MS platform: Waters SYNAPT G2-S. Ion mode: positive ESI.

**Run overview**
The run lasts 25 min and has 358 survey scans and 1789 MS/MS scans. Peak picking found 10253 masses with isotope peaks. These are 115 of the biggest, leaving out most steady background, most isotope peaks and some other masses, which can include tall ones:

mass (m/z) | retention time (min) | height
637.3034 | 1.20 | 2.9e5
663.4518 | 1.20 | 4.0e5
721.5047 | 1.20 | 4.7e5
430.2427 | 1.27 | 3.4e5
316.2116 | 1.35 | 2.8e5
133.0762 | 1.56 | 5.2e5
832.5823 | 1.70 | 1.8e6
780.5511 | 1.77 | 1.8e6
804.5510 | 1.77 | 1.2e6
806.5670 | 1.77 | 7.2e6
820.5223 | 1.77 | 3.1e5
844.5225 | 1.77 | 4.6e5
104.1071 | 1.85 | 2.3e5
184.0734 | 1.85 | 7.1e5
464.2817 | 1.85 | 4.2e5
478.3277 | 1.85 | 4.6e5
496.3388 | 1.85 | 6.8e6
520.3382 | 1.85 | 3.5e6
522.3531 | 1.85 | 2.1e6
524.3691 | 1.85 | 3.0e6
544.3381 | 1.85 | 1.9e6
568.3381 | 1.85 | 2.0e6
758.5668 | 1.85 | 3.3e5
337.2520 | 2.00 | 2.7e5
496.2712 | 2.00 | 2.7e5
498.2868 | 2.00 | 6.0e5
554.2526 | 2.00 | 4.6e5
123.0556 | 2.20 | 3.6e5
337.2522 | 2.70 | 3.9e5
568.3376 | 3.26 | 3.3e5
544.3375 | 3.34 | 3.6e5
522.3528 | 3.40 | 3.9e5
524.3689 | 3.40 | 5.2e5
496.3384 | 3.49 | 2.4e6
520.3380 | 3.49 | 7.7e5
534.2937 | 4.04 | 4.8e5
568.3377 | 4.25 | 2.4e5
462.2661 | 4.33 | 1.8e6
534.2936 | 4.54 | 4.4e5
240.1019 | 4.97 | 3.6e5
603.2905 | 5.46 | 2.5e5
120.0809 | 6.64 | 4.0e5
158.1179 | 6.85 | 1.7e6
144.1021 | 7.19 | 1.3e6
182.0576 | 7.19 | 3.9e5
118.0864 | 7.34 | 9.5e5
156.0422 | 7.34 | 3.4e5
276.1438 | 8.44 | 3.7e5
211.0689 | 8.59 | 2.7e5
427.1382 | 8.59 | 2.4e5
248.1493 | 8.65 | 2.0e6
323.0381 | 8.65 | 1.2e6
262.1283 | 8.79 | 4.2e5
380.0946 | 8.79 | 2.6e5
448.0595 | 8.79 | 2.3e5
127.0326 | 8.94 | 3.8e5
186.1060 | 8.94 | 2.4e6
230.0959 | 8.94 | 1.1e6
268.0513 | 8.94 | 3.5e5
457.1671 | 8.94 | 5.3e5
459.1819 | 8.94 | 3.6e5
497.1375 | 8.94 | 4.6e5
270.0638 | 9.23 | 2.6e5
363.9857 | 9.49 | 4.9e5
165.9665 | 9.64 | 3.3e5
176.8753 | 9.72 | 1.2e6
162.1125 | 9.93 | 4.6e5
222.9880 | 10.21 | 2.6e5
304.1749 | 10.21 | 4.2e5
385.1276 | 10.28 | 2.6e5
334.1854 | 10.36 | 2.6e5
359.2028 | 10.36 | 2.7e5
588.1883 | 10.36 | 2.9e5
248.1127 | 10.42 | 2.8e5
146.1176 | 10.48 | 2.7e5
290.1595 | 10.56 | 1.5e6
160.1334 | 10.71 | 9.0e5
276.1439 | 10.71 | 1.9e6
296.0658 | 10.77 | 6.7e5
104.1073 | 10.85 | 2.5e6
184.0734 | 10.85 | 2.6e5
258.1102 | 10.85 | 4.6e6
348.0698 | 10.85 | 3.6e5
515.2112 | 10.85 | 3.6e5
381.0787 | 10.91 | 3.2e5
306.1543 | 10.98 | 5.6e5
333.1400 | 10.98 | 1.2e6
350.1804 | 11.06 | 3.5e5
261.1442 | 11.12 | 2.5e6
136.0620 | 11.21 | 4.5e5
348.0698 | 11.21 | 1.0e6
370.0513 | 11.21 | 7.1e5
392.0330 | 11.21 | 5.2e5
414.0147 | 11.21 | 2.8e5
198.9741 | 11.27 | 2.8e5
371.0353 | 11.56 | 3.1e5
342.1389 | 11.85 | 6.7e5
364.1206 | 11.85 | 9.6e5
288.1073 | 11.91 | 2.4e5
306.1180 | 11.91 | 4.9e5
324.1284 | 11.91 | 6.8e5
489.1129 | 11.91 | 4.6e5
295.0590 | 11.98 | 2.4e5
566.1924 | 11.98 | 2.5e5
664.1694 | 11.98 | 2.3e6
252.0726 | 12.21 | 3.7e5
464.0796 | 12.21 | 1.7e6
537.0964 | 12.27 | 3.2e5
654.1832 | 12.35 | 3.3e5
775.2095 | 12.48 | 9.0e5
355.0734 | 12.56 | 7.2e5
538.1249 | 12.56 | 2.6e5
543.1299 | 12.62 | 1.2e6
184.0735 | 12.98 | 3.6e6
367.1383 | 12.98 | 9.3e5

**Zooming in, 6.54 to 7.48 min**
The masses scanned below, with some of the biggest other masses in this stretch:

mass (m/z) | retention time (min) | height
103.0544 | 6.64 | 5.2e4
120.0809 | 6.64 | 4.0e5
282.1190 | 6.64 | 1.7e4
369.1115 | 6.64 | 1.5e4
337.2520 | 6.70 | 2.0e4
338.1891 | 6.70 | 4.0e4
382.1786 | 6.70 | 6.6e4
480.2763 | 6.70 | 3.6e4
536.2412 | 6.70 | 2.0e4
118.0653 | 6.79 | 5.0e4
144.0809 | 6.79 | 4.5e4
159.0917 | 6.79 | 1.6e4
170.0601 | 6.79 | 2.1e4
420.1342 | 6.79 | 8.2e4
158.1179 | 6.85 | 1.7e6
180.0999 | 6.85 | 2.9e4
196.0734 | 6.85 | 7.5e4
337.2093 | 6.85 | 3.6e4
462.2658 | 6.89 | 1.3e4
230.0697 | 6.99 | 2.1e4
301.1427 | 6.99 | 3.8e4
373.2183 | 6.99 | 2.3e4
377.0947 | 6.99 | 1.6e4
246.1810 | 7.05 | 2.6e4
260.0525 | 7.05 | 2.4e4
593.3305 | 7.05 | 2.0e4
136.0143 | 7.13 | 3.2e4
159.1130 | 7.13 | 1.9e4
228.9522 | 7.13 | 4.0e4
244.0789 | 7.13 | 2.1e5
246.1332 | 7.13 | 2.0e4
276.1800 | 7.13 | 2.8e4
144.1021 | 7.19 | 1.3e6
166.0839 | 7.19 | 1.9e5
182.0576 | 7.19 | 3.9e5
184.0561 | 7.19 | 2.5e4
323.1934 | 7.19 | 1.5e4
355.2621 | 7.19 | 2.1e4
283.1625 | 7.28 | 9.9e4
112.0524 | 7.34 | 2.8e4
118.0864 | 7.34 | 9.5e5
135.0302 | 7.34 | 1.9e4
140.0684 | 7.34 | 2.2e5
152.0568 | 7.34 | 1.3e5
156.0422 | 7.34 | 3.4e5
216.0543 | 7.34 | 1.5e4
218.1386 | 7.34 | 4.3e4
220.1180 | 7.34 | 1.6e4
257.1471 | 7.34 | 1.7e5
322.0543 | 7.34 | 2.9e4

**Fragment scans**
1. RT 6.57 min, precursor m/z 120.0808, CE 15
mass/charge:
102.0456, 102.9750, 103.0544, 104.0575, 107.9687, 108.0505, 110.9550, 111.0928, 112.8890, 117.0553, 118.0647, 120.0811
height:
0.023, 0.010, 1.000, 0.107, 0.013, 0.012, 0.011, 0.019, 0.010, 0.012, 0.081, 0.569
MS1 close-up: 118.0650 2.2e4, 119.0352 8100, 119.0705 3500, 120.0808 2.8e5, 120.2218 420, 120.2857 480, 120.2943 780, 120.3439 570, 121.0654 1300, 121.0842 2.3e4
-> The ion is C8H10N+. (p = 1.00).
Peaks: 103.0544: C8H7+ loss of NH3; 120.0811: precursor

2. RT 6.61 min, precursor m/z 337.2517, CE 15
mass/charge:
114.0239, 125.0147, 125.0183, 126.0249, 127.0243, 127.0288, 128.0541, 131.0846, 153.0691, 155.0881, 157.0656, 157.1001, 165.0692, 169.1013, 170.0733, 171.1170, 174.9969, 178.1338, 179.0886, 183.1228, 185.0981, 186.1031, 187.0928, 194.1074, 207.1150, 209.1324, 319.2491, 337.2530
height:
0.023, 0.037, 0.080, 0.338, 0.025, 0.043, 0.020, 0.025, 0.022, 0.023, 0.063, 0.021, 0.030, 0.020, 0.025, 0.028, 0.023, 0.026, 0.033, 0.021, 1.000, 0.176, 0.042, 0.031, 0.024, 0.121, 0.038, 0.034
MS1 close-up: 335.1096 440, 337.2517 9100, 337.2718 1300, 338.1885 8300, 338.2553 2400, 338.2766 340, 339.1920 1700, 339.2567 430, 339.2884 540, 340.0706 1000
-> Best ion formula, uncertain: C24H33O+. May be an in-source fragment. Much of the strong signal is not assigned to this ion.

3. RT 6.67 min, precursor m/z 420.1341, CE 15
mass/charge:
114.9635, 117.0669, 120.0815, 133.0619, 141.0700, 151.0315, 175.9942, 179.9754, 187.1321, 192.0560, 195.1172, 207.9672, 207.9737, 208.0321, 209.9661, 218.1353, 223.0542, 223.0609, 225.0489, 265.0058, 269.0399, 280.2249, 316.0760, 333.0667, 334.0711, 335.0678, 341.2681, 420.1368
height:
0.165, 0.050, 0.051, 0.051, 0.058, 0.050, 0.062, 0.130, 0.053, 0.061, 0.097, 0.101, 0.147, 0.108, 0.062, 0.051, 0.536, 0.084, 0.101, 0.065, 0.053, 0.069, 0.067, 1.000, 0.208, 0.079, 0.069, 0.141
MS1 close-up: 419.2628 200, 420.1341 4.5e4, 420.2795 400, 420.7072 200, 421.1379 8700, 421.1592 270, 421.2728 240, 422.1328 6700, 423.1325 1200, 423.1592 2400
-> By mass alone: 141.0700 C11H9+, 120.0815 C8H10N+. No formula scored well. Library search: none.

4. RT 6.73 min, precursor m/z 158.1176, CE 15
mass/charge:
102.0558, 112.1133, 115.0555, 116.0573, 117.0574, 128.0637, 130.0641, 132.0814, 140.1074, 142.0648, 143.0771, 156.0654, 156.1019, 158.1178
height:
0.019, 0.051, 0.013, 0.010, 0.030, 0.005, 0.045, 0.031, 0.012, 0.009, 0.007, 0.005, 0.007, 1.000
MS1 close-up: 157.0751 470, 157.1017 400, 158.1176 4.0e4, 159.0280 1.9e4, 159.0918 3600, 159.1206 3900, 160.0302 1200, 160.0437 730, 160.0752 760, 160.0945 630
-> Likely formula C8H15NO2 ([M+H]+, ion C8H16NO2+).

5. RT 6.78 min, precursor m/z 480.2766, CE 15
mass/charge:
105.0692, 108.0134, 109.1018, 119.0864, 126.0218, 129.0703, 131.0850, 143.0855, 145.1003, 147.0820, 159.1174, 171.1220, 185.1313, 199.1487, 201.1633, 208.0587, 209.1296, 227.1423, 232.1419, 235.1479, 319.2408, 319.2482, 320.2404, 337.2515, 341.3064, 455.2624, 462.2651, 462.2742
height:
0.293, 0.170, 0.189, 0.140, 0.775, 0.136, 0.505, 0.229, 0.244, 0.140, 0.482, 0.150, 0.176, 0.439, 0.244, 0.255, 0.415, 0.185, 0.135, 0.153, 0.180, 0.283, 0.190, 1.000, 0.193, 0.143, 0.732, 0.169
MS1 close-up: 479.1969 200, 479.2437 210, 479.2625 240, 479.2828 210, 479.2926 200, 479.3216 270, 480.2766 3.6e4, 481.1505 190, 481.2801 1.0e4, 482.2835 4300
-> Taurocholic acid, CC(CCC(=O)NCCS(=O)(=O)O)C1CCC2C3C(O)CC4CC(O)CCC4(C)C3CC(O)C12C or a close isomer (C26H45NO7S, [M+H-2H2O]+). (p = 0.93). Likely class: Steroids and steroid derivatives.
Chance of each structure for C26H45NO7S [M+H-2H2O]+: Taurocholic acid, CC(CCC(=O)NCCS(=O)(=O)O)C1CCC2C3C(O)CC4CC(O)CCC4(C)C3CC(O)C12C, p=0.46; taurohyocholic acid, CC(CCC(=O)NCCS(=O)(=O)O)C1CCC2C3C(O)C(O)C4CC(O)CCC4(C)C3CCC12C, p=0.04; not listed, p=0.50
Peaks: 105.0692: C8H9+; 109.1018: C8H13+; 119.0864: C9H11+; 126.0218: C2H8NO3S+; 129.0703: C10H9+; 131.0850: C10H11+; 143.0855: C11H11+; 145.1003: C11H13+; 159.1174: C12H15+; 199.1487: C15H19+; 201.1633: C15H21+; 227.1423: C16H19O+; 235.1479: C18H19+; 319.2408: C24H31+; 319.2482: C17H35O5+ loss of C9H7NS; 320.2404: C20H34NS+ loss of C6H8O5; 337.2515: C24H33O+; 462.2651: C26H40NO4S+ loss of H2O

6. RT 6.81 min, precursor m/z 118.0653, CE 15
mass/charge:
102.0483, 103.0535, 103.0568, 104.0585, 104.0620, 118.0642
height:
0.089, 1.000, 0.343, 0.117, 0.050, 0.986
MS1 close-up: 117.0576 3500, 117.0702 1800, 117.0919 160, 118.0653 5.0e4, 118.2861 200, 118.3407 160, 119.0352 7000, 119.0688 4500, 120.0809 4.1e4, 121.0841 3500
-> The ion is C8H8N+. This scan alone may not settle the call.

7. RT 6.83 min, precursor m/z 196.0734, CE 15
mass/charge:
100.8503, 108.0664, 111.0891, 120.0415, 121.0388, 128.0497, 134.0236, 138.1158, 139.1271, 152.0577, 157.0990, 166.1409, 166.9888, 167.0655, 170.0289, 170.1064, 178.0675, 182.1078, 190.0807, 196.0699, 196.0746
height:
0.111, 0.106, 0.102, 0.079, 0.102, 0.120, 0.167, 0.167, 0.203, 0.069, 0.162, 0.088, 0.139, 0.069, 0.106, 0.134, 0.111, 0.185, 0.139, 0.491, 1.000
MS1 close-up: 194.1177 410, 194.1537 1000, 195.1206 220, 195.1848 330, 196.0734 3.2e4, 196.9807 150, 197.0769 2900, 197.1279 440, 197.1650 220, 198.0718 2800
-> Elutes with scan 4, and together they fit one molecule, C8H15NO2, as [M+H]+ there and [M+K]+ here. So this ion is probably C8H15KNO2+.

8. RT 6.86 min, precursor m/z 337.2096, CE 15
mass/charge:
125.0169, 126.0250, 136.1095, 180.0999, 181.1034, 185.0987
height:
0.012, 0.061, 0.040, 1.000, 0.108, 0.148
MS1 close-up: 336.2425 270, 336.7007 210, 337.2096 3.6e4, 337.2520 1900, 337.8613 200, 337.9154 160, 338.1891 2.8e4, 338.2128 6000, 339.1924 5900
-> Comes out with scan 4, and the two masses fit one molecule, C8H15NO2, as [M+H]+ there and [2M+Na]+ here. So this ion is probably C16H30N2NaO4+.
Peaks: 136.1095: C7H15NNa+; 180.0999: C8H15NNaO2+ loss of C8H15NO2

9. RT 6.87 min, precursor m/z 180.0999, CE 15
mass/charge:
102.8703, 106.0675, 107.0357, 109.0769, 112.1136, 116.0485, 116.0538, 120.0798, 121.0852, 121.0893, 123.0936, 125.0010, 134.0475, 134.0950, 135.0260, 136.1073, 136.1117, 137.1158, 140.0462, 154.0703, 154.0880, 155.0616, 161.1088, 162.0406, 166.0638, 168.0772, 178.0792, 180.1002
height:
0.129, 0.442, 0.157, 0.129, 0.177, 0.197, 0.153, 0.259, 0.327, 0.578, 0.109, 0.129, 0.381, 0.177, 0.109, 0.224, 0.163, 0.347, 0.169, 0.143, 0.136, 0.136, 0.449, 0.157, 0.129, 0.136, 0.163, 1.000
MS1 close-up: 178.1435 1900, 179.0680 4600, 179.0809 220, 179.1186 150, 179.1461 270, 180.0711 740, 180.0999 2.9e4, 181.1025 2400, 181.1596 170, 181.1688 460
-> Comes out with scan 4, and the two masses fit one molecule, C8H15NO2, as [M+H]+ there and [M+Na]+ here. The ion is then C8H15NNaO2+.

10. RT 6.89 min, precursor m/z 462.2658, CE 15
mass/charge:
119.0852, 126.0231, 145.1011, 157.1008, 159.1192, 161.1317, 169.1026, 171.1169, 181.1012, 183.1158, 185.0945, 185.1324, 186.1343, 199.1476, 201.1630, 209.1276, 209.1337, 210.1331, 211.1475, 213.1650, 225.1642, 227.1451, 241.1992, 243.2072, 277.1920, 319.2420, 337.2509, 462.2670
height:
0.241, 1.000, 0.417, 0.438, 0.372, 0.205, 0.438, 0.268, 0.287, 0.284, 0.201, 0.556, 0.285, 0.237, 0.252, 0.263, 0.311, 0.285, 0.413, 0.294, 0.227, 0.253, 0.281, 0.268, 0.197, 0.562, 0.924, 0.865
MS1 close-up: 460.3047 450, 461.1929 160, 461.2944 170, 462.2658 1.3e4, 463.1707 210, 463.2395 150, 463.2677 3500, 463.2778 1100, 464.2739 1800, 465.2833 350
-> Best ion formula, uncertain: C26H40NO4S+. (p = 0.86).
Peaks: 119.0852: C9H11+; 145.1011: C11H13+; 157.1008: C12H13+; 161.1317: C12H17+; 171.1169: C13H15+; 181.1012: C14H13+; 185.1324: C14H17+; 199.1476: C15H19+; 201.1630: C15H21+; 209.1337: C16H17+; 211.1475: C16H19+; 213.1650: C16H21+; 225.1642: C17H21+; 241.1992: C15H29S+; 319.2420: C24H31+; 337.2509: C24H33O+ loss of C2H7NO3S; 462.2670: precursor

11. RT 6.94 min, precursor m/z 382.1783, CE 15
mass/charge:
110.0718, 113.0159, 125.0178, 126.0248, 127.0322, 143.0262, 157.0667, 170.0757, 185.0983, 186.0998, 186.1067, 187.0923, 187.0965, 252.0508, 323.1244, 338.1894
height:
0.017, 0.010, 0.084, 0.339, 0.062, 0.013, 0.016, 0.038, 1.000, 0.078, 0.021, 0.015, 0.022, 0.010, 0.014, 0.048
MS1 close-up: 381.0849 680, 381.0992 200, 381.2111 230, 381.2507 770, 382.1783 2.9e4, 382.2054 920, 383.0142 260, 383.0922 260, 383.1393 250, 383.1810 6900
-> Likely metal adduct ion. (p = 0.53)

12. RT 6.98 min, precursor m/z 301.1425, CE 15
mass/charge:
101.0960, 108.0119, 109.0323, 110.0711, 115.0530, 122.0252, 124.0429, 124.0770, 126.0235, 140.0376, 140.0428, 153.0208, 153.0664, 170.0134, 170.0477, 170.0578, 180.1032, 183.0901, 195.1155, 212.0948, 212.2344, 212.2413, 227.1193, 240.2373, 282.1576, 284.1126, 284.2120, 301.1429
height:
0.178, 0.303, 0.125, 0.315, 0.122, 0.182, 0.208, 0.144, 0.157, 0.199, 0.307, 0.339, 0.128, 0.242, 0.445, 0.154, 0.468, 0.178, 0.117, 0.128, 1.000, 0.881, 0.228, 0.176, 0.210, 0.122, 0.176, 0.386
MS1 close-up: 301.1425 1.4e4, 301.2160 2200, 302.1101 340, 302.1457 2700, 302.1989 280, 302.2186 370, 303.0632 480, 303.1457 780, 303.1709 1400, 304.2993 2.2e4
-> By mass alone: 110.0711 C5H8N3+. No formula scored well. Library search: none.

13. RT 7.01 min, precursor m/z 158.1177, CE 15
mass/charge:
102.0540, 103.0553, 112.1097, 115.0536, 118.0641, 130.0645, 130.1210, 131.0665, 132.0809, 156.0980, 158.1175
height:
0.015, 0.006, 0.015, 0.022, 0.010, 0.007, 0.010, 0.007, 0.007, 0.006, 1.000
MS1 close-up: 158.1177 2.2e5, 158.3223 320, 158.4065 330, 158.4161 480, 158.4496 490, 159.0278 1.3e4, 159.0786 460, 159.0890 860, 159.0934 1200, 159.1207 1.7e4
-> Best ion formula, uncertain: C8H16NO2+. This scan alone may not settle the call.

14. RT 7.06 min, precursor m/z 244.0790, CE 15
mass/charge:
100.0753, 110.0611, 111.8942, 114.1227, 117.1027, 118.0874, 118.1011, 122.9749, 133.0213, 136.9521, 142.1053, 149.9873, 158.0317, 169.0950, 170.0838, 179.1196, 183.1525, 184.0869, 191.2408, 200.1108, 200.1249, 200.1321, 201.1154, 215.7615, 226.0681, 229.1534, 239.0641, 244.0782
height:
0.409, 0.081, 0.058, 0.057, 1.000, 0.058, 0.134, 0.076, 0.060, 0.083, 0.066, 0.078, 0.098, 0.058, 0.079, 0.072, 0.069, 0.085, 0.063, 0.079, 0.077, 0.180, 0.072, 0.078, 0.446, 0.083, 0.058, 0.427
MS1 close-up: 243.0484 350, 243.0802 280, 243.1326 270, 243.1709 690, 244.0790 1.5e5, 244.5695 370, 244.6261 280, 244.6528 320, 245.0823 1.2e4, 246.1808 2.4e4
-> Precursor loses H2O to 226.0681. No formula scored well. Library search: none.

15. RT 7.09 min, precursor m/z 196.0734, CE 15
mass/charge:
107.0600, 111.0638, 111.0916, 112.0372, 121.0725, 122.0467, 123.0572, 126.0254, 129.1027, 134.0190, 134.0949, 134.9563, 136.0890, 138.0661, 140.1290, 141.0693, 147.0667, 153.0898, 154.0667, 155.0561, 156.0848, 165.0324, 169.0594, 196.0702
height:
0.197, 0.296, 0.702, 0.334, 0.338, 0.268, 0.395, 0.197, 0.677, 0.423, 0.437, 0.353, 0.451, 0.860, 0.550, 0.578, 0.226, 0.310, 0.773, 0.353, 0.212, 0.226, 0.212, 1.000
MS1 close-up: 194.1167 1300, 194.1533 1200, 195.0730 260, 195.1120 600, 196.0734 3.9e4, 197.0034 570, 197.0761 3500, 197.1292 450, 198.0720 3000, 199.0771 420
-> This mass peaks at the same time as that of scan 4, and together they fit one molecule, C8H15NO2, as [M+H]+ there and [M+K]+ here. That would make the ion C8H15KNO2+.

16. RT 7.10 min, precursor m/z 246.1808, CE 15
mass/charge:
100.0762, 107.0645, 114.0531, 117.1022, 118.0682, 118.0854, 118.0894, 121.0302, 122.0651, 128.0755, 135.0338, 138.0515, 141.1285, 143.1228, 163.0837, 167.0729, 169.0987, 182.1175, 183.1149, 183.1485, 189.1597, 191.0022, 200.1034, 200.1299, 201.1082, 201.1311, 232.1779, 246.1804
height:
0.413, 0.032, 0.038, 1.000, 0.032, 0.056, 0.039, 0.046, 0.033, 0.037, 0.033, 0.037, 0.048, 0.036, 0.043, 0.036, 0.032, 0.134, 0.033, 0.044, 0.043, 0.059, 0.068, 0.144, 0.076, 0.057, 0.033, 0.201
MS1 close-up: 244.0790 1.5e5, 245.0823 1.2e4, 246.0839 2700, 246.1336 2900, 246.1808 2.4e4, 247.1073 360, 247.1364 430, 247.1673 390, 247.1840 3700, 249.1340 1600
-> By mass alone: 118.0854 C5H12NO2+, 117.1022 C5H13N2O+, 100.0762 C5H10NO+. Candidate ion formulas, none certain: C11H24N3O3+, score 0.33. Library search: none.

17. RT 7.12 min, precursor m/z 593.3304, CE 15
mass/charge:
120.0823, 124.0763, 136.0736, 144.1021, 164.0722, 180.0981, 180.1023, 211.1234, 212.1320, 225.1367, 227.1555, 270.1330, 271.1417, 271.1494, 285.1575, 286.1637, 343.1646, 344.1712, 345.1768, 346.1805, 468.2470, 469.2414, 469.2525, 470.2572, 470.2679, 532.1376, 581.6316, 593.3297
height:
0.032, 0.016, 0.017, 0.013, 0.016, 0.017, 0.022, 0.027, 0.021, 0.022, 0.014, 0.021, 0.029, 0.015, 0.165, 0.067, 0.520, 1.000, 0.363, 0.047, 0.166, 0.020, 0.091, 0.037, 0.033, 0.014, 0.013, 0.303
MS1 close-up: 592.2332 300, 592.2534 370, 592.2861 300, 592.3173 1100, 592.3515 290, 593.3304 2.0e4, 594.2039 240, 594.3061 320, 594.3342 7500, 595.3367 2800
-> Likely formula C33H44N4O6 ([M+H]+, ion C33H45N4O6+). (p = 0.72). Likely class: Tetrapyrroles and derivatives.
Chance of each structure for C33H44N4O6 [M+H]+: CCC1=C(C)C(Cc2[nH]c(C=C3N=C(CC4NC(=O)C(C)C4CC)C(C)=C3CCC(=O)O)c(CCC(=O)O)c2C)NC1=O (in silico), p=0.16; not listed, p=0.84
Peaks: 285.1575: C14H23NO5+•; 343.1646: C19H23N2O4+; 344.1712: C19H24N2O4+•; 468.2470: C26H34N3O5+ loss of C7H11NO; 593.3297: precursor

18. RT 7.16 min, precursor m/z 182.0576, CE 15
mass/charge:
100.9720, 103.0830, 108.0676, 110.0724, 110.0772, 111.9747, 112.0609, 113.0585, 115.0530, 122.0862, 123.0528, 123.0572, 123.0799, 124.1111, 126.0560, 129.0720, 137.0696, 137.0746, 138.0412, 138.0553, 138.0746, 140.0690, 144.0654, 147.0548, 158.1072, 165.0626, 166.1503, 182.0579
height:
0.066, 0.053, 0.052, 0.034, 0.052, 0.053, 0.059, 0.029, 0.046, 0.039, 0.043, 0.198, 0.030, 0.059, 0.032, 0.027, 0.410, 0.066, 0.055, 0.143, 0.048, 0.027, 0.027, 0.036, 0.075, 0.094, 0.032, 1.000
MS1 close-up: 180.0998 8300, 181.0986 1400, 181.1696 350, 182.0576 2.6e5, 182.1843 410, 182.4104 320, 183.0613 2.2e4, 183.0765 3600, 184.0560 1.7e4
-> Best ion formula, uncertain: C7H13KNO2+. Another ion of the same compound would help confirm this.

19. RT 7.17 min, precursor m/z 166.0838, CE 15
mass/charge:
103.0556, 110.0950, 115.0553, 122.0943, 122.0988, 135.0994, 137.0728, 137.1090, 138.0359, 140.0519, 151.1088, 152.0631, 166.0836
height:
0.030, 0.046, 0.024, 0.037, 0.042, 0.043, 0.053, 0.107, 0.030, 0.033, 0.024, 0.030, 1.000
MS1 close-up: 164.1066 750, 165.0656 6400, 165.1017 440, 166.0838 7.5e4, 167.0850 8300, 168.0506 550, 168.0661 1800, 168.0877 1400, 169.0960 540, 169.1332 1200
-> Elutes with scan 18, and the two masses fit one molecule, C7H13NO2, as [M+K]+ there and [M+Na]+ here. The ion is then C7H13NNaO2+.

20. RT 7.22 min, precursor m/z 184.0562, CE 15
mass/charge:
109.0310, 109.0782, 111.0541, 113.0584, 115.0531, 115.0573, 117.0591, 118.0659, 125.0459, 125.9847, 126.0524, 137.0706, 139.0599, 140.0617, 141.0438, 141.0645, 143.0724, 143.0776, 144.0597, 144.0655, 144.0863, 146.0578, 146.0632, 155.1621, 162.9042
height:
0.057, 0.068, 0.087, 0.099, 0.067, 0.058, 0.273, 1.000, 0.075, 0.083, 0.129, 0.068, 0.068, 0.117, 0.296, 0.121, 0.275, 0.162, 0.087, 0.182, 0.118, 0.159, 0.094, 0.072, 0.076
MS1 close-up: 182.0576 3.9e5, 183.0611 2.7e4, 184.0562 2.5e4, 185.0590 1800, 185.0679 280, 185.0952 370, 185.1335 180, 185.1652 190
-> By mass alone: 144.0655 C6H10NO3+. No formula scored well. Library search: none.

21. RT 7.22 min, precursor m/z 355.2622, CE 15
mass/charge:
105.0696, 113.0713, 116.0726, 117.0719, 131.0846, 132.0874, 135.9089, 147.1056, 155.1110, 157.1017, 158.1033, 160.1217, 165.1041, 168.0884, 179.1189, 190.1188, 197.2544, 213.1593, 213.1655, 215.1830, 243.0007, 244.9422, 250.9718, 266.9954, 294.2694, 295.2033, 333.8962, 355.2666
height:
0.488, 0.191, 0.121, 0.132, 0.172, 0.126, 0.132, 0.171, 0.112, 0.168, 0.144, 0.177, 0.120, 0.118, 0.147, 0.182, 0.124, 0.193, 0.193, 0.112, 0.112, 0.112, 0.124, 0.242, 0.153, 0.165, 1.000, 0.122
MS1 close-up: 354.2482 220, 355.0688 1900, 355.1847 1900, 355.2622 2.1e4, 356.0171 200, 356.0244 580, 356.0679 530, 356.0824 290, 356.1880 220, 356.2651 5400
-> Best ion formula, uncertain: C24H35O2+. Much of the strong signal is not assigned to this ion.

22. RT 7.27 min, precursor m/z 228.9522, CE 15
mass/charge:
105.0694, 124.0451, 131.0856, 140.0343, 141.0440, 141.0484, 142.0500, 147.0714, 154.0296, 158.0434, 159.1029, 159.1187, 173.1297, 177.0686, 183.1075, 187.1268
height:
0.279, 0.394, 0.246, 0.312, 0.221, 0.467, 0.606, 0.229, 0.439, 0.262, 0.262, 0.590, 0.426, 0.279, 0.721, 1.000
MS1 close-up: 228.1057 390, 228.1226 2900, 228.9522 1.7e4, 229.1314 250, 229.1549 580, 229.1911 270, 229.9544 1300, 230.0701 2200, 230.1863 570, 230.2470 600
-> No formula scored well. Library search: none.

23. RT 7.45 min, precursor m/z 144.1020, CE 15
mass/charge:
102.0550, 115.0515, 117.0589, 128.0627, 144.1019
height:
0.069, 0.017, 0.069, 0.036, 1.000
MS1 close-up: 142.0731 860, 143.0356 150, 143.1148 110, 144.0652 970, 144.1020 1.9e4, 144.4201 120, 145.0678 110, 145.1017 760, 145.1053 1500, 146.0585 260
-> This mass peaks at the same time as that of scan 18, and the two masses fit one molecule, C7H13NO2, as [M+K]+ there and [M+H]+ here. The ion is then C7H14NO2+.

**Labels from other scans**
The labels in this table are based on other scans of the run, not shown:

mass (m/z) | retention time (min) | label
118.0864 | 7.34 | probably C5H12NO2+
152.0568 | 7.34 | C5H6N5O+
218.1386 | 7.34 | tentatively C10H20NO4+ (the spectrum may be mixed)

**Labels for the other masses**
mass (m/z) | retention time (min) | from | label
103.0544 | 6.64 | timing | probably an in-source fragment of the molecule that gives 120.0809 (C8H10N+)
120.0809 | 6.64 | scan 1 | C8H10N+
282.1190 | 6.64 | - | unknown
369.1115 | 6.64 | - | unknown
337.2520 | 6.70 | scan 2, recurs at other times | tentatively C24H33O+ (the spectrum may be mixed) (perhaps background, or a peak's tail)
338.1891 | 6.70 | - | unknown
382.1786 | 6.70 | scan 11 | probably a metal adduct ion
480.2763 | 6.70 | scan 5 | Taurocholic acid or an isomer, C26H45NO7S [M+H-2H2O]+
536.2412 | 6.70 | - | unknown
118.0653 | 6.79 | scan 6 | probably C8H8N+
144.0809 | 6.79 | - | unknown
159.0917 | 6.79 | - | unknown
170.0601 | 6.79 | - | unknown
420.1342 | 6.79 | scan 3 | unknown
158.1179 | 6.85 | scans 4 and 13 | probably C8H15NO2 [M+H]+
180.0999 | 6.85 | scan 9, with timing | probably [M+Na]+ of the molecule that gives 158.1179 (C8H15NO2)
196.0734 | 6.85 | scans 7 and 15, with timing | probably [M+K]+ of the molecule that gives 158.1179 (C8H15NO2)
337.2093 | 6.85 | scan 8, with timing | probably [2M+Na]+ of the molecule that gives 158.1179 (C8H15NO2)
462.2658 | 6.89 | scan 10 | tentatively C26H40NO4S+
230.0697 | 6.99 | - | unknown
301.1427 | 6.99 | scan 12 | unknown
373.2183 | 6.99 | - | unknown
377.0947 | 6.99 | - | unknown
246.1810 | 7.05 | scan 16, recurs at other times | unknown (perhaps background, or a peak's tail)
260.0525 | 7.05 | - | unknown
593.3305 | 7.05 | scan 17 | probably C33H44N4O6 [M+H]+
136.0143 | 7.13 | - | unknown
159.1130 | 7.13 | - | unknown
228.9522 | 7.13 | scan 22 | unknown
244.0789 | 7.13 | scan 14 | unknown
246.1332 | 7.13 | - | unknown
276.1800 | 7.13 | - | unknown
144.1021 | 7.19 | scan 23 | tentatively C7H14NO2+, which with 166.0839 and 182.0576 fits [M+H]+ of C7H13NO2
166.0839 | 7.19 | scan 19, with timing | probably [M+Na]+ of the molecule that gives 144.1021 (tentatively C7H13NO2)
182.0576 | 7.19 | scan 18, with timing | probably [M+K]+ of the molecule that gives 144.1021 (tentatively C7H13NO2)
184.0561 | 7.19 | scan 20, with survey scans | probably an isotope peak of 182.0576
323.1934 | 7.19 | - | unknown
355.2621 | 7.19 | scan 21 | tentatively C24H35O2+ (the spectrum may be mixed)
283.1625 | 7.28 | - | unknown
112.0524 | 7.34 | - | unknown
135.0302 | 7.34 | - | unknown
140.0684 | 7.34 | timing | probably [M+Na]+ of the molecule that gives 118.0864 (C5H11NO2)
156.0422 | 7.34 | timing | probably [M+K]+ of the molecule that gives 118.0864 (C5H11NO2)
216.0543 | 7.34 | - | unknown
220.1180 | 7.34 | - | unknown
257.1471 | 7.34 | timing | probably [2M+Na]+ of the molecule that gives 118.0864 (C5H11NO2)
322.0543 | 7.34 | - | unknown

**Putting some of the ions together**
- At 6.85 min, 4 masses probably come from one molecule, C8H15NO2: 158.1179 [M+H]+, 180.0999 [M+Na]+, 196.0734 [M+K]+ and 337.2093 [2M+Na]+.
- At 7.19 min, 3 masses probably come from one molecule, C7H13NO2: 144.1021 [M+H]+, 166.0839 [M+Na]+ and 182.0576 [M+K]+.
- At 7.34 min, 4 masses probably come from one molecule, C5H11NO2: 118.0864 [M+H]+, 140.0684 [M+Na]+, 156.0422 [M+K]+ and 257.1471 [2M+Na]+.